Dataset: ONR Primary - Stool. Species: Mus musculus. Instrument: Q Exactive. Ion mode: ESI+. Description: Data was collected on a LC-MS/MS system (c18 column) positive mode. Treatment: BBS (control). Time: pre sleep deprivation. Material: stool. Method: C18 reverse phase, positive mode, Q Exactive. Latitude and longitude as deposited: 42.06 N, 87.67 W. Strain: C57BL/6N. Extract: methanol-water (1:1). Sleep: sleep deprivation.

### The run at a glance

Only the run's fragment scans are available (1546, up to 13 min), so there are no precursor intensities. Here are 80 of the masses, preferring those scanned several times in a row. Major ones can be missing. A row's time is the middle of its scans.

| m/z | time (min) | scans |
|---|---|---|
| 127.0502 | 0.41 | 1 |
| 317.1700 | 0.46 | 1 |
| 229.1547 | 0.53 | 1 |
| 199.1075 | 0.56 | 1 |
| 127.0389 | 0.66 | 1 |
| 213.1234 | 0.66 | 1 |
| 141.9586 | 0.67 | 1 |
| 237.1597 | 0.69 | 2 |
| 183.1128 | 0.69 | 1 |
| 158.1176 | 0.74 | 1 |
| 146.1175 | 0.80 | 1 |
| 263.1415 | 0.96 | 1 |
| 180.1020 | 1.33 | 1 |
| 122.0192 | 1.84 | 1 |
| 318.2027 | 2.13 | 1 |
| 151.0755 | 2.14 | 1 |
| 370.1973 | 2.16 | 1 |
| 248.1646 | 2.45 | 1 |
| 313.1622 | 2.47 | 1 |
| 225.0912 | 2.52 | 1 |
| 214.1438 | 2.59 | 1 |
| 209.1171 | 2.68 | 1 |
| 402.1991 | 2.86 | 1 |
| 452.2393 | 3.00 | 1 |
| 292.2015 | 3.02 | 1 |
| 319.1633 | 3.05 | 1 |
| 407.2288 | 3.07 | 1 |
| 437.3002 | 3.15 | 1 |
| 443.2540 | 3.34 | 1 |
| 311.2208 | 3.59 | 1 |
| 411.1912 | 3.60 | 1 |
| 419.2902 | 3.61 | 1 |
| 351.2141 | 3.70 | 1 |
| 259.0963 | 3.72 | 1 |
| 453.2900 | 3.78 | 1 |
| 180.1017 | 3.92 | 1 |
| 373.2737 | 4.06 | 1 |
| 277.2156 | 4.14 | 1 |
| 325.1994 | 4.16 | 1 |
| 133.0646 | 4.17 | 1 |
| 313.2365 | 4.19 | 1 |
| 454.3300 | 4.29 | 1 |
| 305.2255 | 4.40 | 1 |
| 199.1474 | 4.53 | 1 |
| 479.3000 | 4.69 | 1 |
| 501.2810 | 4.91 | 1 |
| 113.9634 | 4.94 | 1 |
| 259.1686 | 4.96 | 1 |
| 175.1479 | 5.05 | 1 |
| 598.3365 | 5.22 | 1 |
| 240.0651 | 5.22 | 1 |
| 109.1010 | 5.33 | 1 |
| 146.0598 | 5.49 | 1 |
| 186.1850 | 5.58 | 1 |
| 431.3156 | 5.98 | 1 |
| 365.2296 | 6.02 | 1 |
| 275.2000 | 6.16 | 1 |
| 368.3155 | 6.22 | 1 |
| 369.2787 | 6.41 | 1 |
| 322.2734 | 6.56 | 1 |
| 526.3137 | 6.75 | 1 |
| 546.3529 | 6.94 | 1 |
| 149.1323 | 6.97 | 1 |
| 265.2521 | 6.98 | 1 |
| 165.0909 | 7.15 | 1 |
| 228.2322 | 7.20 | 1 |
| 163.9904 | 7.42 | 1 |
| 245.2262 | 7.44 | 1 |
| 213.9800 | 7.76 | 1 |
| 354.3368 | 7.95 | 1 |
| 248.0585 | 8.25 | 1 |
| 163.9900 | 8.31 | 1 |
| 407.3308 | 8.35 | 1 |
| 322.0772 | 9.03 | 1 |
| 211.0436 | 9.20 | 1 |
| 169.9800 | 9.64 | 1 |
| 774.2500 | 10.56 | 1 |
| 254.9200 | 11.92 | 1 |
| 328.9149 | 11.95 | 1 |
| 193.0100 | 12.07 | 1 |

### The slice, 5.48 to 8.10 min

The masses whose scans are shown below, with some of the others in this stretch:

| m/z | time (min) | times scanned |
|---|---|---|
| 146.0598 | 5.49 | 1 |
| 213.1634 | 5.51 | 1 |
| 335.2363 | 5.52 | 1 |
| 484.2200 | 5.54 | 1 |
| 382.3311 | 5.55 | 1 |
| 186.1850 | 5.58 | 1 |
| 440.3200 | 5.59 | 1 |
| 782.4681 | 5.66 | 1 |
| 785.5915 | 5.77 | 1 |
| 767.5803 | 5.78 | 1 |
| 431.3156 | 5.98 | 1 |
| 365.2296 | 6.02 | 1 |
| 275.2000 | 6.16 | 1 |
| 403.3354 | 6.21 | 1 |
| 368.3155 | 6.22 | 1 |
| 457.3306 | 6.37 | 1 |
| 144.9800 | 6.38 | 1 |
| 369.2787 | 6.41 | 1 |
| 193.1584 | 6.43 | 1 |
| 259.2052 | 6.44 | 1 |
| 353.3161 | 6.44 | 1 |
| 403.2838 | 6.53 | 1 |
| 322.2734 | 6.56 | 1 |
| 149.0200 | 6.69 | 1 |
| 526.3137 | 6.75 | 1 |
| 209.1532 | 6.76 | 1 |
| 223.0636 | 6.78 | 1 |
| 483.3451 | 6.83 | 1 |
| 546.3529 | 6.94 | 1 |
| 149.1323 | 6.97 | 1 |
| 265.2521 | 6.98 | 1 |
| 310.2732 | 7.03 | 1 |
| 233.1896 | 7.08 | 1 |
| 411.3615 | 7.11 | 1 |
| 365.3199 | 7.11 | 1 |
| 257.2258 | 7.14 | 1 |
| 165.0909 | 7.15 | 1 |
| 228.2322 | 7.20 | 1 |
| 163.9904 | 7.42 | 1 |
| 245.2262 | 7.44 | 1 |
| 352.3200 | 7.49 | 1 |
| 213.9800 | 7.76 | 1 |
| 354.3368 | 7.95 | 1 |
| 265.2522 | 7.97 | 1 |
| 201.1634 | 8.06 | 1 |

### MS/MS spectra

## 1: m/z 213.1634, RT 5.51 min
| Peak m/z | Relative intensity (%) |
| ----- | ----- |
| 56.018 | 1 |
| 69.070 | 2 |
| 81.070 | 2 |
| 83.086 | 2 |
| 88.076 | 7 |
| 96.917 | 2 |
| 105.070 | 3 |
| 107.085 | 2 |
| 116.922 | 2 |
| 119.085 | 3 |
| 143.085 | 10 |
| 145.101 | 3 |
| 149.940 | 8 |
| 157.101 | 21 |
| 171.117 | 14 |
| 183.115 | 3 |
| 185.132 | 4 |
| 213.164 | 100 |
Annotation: Ion formula C16H21+; adduct and structure open.
Fragment ions: 69.070 C5H9+; 81.070 C6H9+; 83.086 C6H11+; 105.070 C8H9+; 107.085 C8H11+; 119.085 C9H11+ (loss of C7H10); 143.085 C11H11+ (loss of C5H10); 145.101 C11H13+ (loss of C5H8); 157.101 C12H13+ (loss of C4H8); 171.117 C13H15+ (loss of C3H6); 185.132 C14H17+ (loss of C2H4); 213.164 C16H21+ precursor

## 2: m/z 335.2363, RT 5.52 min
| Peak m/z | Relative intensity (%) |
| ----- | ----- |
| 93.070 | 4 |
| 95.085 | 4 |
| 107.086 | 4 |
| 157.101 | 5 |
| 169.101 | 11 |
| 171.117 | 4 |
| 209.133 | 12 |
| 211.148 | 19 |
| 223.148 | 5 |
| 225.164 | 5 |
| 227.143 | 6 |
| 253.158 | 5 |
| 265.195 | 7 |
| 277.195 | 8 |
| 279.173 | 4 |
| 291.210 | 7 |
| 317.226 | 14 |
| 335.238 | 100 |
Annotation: Ion formula C24H31O+; adduct and structure open.
Fragment ions: 93.070 C7H9+; 95.085 C7H11+; 107.086 C8H11+; 157.101 C12H13+; 169.101 C13H13+; 171.117 C13H15+; 209.133 C16H17+; 211.148 C16H19+; 223.148 C17H19+; 225.164 C17H21+; 227.143 C16H19O+; 253.158 C18H21O+ (loss of C6H10); 265.195 C20H25+ (loss of C4H6O); 277.195 C21H25+ (loss of C3H6O); 291.210 C22H27+ (loss of C2H4O); 317.226 C24H29+ (loss of H2O); 335.238 C24H31O+ precursor

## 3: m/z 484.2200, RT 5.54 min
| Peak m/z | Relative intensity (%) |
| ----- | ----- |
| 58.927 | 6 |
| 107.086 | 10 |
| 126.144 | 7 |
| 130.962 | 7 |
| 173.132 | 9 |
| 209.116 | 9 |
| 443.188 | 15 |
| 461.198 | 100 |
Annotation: Fragments with one fitting formula: 173.132 C13H17+, 107.086 C8H11+. No formula scored well. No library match.

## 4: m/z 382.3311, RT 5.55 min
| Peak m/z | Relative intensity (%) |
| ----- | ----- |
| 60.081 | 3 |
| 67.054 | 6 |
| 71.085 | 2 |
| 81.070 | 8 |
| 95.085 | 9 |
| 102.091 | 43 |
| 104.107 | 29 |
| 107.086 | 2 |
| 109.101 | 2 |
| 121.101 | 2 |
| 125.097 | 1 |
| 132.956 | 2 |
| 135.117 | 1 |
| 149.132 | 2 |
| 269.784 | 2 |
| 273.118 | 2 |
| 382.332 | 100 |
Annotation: Ion formula C23H44NO3+; adduct and structure open. Class: Fatty Acyls.
Fragment ions: 60.081 C3H10N+; 67.054 C5H7+; 81.070 C6H9+; 95.085 C7H11+; 102.091 C5H12NO+; 104.107 C5H14NO+; 109.101 C8H13+; 121.101 C9H13+; 149.132 C11H17+; 382.332 C23H44NO3+ precursor

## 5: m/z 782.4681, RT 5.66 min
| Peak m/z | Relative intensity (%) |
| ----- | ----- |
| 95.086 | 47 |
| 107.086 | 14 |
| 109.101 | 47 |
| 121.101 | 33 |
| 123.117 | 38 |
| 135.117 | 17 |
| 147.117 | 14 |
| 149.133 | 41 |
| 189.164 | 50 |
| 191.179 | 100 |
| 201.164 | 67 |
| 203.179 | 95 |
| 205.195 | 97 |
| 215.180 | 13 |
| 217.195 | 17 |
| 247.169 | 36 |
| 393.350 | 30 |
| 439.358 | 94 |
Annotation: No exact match. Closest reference: Zingibroside R1, CC1(C)CCC2(C(=O)O)CCC3(C)C(=CCC4C5(C)CCC(OC6OC(C(=O)O)C(O)C(O)C6OC6OC(CO)C(O)C(O)C6O)C(C)(C)C5CCC43C)C2C1 ([M+NH4]+ 812.4791), shifted by -30.0106 (-CH2O). Formula C41H64O13, [M+NH4]+. The scaffold is a hypothesis.
Fragment ions: 95.086 C7H11+; 107.086 C8H11+; 109.101 C8H13+; 121.101 C9H13+; 123.117 C9H15+; 135.117 C10H15+; 147.117 C11H15+; 149.133 C11H17+; 189.164 C14H21+; 191.179 C14H23+; 201.164 C15H21+; 203.179 C15H23+; 205.195 C15H25+; 215.180 C16H23+; 217.195 C16H25+; 247.169 C16H23O2+; 393.350 C29H45+; 439.358 C30H47O2+

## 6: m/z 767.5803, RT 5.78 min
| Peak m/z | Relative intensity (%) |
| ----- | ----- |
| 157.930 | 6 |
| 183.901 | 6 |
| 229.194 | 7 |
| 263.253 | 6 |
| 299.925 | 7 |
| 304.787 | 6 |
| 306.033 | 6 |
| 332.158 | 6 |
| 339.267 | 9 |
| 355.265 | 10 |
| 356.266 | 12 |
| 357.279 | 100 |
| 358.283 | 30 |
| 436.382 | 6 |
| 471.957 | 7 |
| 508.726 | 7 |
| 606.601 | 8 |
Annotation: CC(CCC(=O)OC1CCC2(C)C(C1)CC(O)C1C2CCC2(C)C(C(C)CCC(=O)O)CCC12)C1CCC2C3CC(O)C4CC(O)CCC4(C)C3CCC12C or a close isomer (C48H78O7, [M+H]+). Class: Steroids and steroid derivatives.
Fragment ions: 229.194 C17H25+; 357.279 C24H37O2+

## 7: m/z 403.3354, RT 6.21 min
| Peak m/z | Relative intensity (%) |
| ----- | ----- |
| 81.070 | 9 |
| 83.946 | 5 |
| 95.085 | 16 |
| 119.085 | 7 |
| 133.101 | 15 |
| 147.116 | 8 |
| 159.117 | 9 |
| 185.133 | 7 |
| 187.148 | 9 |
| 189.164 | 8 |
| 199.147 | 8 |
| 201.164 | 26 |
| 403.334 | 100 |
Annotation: Ion formula C30H43+; adduct and structure open.
Fragment ions: 81.070 C6H9+; 95.085 C7H11+; 119.085 C9H11+; 133.101 C10H13+; 147.116 C11H15+; 159.117 C12H15+; 185.133 C14H17+; 187.148 C14H19+; 189.164 C14H21+; 199.147 C15H19+; 201.164 C15H21+; 403.334 C30H43+ precursor

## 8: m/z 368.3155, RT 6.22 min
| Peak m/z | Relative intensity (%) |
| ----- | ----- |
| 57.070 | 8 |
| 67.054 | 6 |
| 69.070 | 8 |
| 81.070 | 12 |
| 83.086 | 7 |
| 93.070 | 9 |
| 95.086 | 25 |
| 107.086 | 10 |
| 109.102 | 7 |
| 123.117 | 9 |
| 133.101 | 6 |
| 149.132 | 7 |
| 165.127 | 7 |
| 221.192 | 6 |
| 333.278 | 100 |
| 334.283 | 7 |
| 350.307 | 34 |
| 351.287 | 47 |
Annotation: C22H42NO3+; most likely C22H38O3 as [M+NH4]+. No structure assigned.
Fragment ions: 57.070 C4H9+; 67.054 C5H7+; 69.070 C5H9+; 81.070 C6H9+; 83.086 C6H11+; 93.070 C7H9+; 95.086 C7H11+; 107.086 C8H11+; 109.102 C8H13+; 123.117 C9H15+; 133.101 C10H13+; 149.132 C11H17+; 165.127 C11H17O+; 333.278 C22H37O2+ (loss of H2O + NH3)
Chance of each structure for C22H38O3 [M+NH4]+: 3,4-Dimethyl-5-pentyl-2-furanundecanoic acid, CCCCCc1oc(CCCCCCCCCCC(=O)O)c(C)c1C: 11%; 11-(5-hexyl-4-methylfuran-2-yl)undecanoic acid, CCCCCCc1oc(CCCCCCCCCCC(=O)O)cc1C: 3%; none of these: 86%

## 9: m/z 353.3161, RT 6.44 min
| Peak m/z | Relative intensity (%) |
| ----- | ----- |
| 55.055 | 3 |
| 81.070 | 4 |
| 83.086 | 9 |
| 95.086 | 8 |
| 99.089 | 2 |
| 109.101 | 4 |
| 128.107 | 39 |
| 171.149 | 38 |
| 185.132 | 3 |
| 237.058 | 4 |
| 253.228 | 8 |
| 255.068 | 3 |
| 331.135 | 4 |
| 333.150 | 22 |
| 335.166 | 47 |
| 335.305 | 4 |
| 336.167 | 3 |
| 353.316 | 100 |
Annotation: Ion formula C21H41N2O2+; adduct and structure open.
Fragment ions: 55.055 C4H7+; 81.070 C6H9+; 83.086 C6H11+; 95.086 C7H11+; 109.101 C8H13+; 128.107 C7H14NO+; 171.149 C9H19N2O+; 185.132 C14H17+; 253.228 C15H29N2O+; 335.305 C21H39N2O+ (loss of H2O); 353.316 C21H41N2O2+ precursor

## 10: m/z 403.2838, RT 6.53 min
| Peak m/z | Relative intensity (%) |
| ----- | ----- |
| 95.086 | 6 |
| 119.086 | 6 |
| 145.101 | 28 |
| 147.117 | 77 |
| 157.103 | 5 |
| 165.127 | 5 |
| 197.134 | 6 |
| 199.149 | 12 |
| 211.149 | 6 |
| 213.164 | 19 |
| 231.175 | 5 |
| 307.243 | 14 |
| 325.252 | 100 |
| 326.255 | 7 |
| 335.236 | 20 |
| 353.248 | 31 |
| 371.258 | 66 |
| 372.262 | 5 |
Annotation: C25H39O4+; most likely C25H38O4 as [M+H]+. No structure assigned. Class: Steroids and steroid derivatives.
Fragment ions: 95.086 C7H11+; 119.086 C9H11+; 145.101 C11H13+; 147.117 C11H15+; 165.127 C11H17O+; 211.149 C16H19+; 213.164 C16H21+; 231.175 C16H23O+; 307.243 C23H31+; 325.252 C23H33O+ (loss of C2H6O3); 335.236 C24H31O+; 353.248 C24H33O2+; 371.258 C24H35O3+ (loss of CH4O)
Chance of each structure for C25H38O4 [M+H]+: COC(=O)CCC(C)C1CCC2C3CCC4CC(=O)CCC4(C)C3CC(=O)C12C: 27%; COC(=O)CCC(C)C1CCC2C3CCC4CC5CCC4(C)C3(O5)C(=O)CC12C: 5%; COC(=O)CCC(C)C1CCC2C3C(=O)CC4CCCCC4(C)C3C(=O)CC12C: 3%; none of these: 65%

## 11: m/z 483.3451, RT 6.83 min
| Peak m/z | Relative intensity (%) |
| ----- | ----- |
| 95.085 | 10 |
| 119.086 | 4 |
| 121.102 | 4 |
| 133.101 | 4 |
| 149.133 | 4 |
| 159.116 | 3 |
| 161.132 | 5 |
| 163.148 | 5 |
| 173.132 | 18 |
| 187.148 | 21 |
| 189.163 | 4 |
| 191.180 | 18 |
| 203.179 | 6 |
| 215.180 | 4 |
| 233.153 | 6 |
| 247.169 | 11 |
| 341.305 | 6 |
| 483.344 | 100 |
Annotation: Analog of Ursolic acid 3-acetate (CC(=O)OC1CCC2(C)C(CCC3(C)C2CC=C2C4C(C)C(C)CCC4(C(=O)O)CCC23C)C1(C)C); mass difference -16.0313, -CH4. So [M+H]+ of C31H46O4. The formula is firmer than the structure.
Fragment ions: 95.085 C7H11+; 119.086 C9H11+; 121.102 C9H13+; 133.101 C10H13+; 149.133 C11H17+; 159.116 C12H15+; 161.132 C12H17+; 163.148 C12H19+; 173.132 C13H17+; 187.148 C14H19+; 189.163 C14H21+; 191.180 C14H23+; 203.179 C15H23+; 215.180 C16H23+; 233.153 C15H21O2+; 247.169 C16H23O2+; 483.344 C31H47O4+ precursor

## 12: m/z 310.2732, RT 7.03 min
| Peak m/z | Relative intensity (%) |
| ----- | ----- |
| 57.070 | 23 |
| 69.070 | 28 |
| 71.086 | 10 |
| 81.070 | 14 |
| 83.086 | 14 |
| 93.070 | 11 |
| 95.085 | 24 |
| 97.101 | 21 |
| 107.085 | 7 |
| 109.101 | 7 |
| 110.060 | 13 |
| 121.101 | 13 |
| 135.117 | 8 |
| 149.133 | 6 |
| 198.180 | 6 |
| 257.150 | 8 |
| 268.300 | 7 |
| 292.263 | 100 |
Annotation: Ion formula C19H36NO2+; adduct and structure open.
Fragment ions: 57.070 C4H9+; 69.070 C5H9+; 71.086 C5H11+; 81.070 C6H9+; 83.086 C6H11+; 93.070 C7H9+; 95.085 C7H11+; 97.101 C7H13+; 107.085 C8H11+; 109.101 C8H13+; 110.060 C6H8NO+; 121.101 C9H13+; 135.117 C10H15+; 149.133 C11H17+; 292.263 C19H34NO+ (loss of H2O)

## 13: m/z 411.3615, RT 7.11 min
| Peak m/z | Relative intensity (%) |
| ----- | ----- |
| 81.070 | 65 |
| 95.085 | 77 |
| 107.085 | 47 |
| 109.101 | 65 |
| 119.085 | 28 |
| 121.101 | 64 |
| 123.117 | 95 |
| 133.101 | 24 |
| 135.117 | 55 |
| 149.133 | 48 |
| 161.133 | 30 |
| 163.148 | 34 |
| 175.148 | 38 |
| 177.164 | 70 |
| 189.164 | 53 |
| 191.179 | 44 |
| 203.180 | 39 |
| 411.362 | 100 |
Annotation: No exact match. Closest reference: Katonic acid methyl ester, COC(=O)C1(C)CCC2(C)CCC3(C)C(=CCC4C5(C)CCC(O)C(C)(C)C5CCC43C)C2C1 ([M+H-H2O]+ 453.3727), shifted by -42.0106 (-C2H2O). Ion formula C29H47O+. Treat the relationship as a lead only.
Fragment ions: 81.070 C6H9+; 95.085 C7H11+; 107.085 C8H11+; 109.101 C8H13+; 119.085 C9H11+; 121.101 C9H13+; 123.117 C9H15+; 133.101 C10H13+; 135.117 C10H15+; 149.133 C11H17+; 161.133 C12H17+; 163.148 C12H19+; 175.148 C13H19+; 177.164 C13H21+; 189.164 C14H21+; 191.179 C14H23+; 203.180 C15H23+; 411.362 C29H47O+ precursor

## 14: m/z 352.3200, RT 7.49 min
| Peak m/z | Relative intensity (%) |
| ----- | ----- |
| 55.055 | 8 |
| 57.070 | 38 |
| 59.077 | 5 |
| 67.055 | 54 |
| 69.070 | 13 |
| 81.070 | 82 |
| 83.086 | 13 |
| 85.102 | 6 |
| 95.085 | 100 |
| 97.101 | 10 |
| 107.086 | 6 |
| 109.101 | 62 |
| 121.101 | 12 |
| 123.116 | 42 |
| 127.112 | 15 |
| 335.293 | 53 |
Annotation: C22H42NO2+; most likely C22H38O2 as [M+NH4]+. No structure assigned. Class: Fatty Acyls.
Fragment ions: 55.055 C4H7+; 57.070 C4H9+; 67.055 C5H7+; 69.070 C5H9+; 81.070 C6H9+; 83.086 C6H11+; 85.102 C6H13+; 95.085 C7H11+; 97.101 C7H13+; 107.086 C8H11+; 109.101 C8H13+; 121.101 C9H13+; 123.116 C9H15+; 127.112 C8H15O+; 335.293 C22H39O2+ (loss of NH3)

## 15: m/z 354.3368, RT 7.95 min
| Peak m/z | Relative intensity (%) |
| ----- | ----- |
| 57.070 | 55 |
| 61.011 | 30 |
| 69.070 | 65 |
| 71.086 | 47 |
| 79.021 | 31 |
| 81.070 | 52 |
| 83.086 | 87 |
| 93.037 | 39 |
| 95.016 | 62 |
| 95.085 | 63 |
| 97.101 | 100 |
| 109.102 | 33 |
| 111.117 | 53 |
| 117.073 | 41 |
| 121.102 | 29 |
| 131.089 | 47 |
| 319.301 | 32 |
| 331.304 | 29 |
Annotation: Ion formula C22H44NO2+; adduct and structure open.
Fragment ions: 57.070 C4H9+; 69.070 C5H9+; 71.086 C5H11+; 81.070 C6H9+; 83.086 C6H11+; 95.085 C7H11+; 97.101 C7H13+; 109.102 C8H13+; 111.117 C8H15+; 121.102 C9H13+; 319.301 C22H39O+ (loss of H2O + NH3)

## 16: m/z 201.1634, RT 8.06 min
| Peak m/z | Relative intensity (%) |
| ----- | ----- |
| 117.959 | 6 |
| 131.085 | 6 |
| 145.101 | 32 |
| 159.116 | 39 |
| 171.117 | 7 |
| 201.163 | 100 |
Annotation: Ion formula C15H21+; adduct and structure open.
Fragment ions: 131.085 C10H11+ (loss of C5H10); 145.101 C11H13+ (loss of C4H8); 159.116 C12H15+ (loss of C3H6); 171.117 C13H15+ (loss of C2H6); 201.163 C15H21+ precursor

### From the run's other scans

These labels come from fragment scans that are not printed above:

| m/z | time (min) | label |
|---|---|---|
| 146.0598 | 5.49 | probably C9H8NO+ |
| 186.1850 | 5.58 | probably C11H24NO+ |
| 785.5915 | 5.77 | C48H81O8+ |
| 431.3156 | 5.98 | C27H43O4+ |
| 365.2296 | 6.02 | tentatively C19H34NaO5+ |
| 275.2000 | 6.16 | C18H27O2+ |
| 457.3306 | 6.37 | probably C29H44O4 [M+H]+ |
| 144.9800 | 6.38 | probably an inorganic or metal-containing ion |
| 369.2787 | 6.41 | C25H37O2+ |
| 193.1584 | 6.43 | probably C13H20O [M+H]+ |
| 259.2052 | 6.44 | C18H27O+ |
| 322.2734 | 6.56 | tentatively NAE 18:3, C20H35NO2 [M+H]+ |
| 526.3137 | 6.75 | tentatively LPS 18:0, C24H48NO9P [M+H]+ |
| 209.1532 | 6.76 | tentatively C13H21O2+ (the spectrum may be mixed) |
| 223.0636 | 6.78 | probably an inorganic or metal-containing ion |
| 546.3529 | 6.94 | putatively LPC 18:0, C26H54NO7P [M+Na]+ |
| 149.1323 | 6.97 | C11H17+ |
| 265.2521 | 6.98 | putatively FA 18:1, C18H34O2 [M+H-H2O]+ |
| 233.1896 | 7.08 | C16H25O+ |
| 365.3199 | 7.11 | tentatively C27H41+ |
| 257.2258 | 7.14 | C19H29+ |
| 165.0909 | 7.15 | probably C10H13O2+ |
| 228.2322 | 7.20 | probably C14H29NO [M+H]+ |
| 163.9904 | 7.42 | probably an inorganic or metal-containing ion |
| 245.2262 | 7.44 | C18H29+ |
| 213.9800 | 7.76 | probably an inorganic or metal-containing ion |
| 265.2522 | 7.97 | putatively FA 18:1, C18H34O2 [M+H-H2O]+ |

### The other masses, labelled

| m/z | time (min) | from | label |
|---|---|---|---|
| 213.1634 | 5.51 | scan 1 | C16H21+ |
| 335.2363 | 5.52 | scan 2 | C24H31O+ |
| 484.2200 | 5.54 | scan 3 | no label |
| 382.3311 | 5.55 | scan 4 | C23H44NO3+ |
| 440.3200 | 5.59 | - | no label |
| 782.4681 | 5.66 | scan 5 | probably C41H64O13 [M+NH4]+ |
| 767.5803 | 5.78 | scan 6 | CC(CCC(=O)OC1CCC2(C)C(C1)CC(O)C1C2CCC2(C)C(C(C)CCC(=O)O)CCC12)C1CCC2C3CC(O)C4CC(O)CCC4(C)C3CCC12C or an isomer, C48H78O7 [M+H]+ |
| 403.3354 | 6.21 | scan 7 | C30H43+ |
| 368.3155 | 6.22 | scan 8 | probably C22H38O3 [M+NH4]+ |
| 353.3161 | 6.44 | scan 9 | C21H41N2O2+ |
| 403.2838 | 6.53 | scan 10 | probably C25H38O4 [M+H]+ |
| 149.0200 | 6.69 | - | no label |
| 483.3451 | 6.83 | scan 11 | probably C31H46O4 [M+H]+ |
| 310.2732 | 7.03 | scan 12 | C19H36NO2+ |
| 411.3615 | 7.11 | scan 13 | C29H47O+ |
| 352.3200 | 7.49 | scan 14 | probably C22H38O2 [M+NH4]+ |
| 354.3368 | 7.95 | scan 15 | C22H44NO2+ |
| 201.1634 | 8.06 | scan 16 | C15H21+ |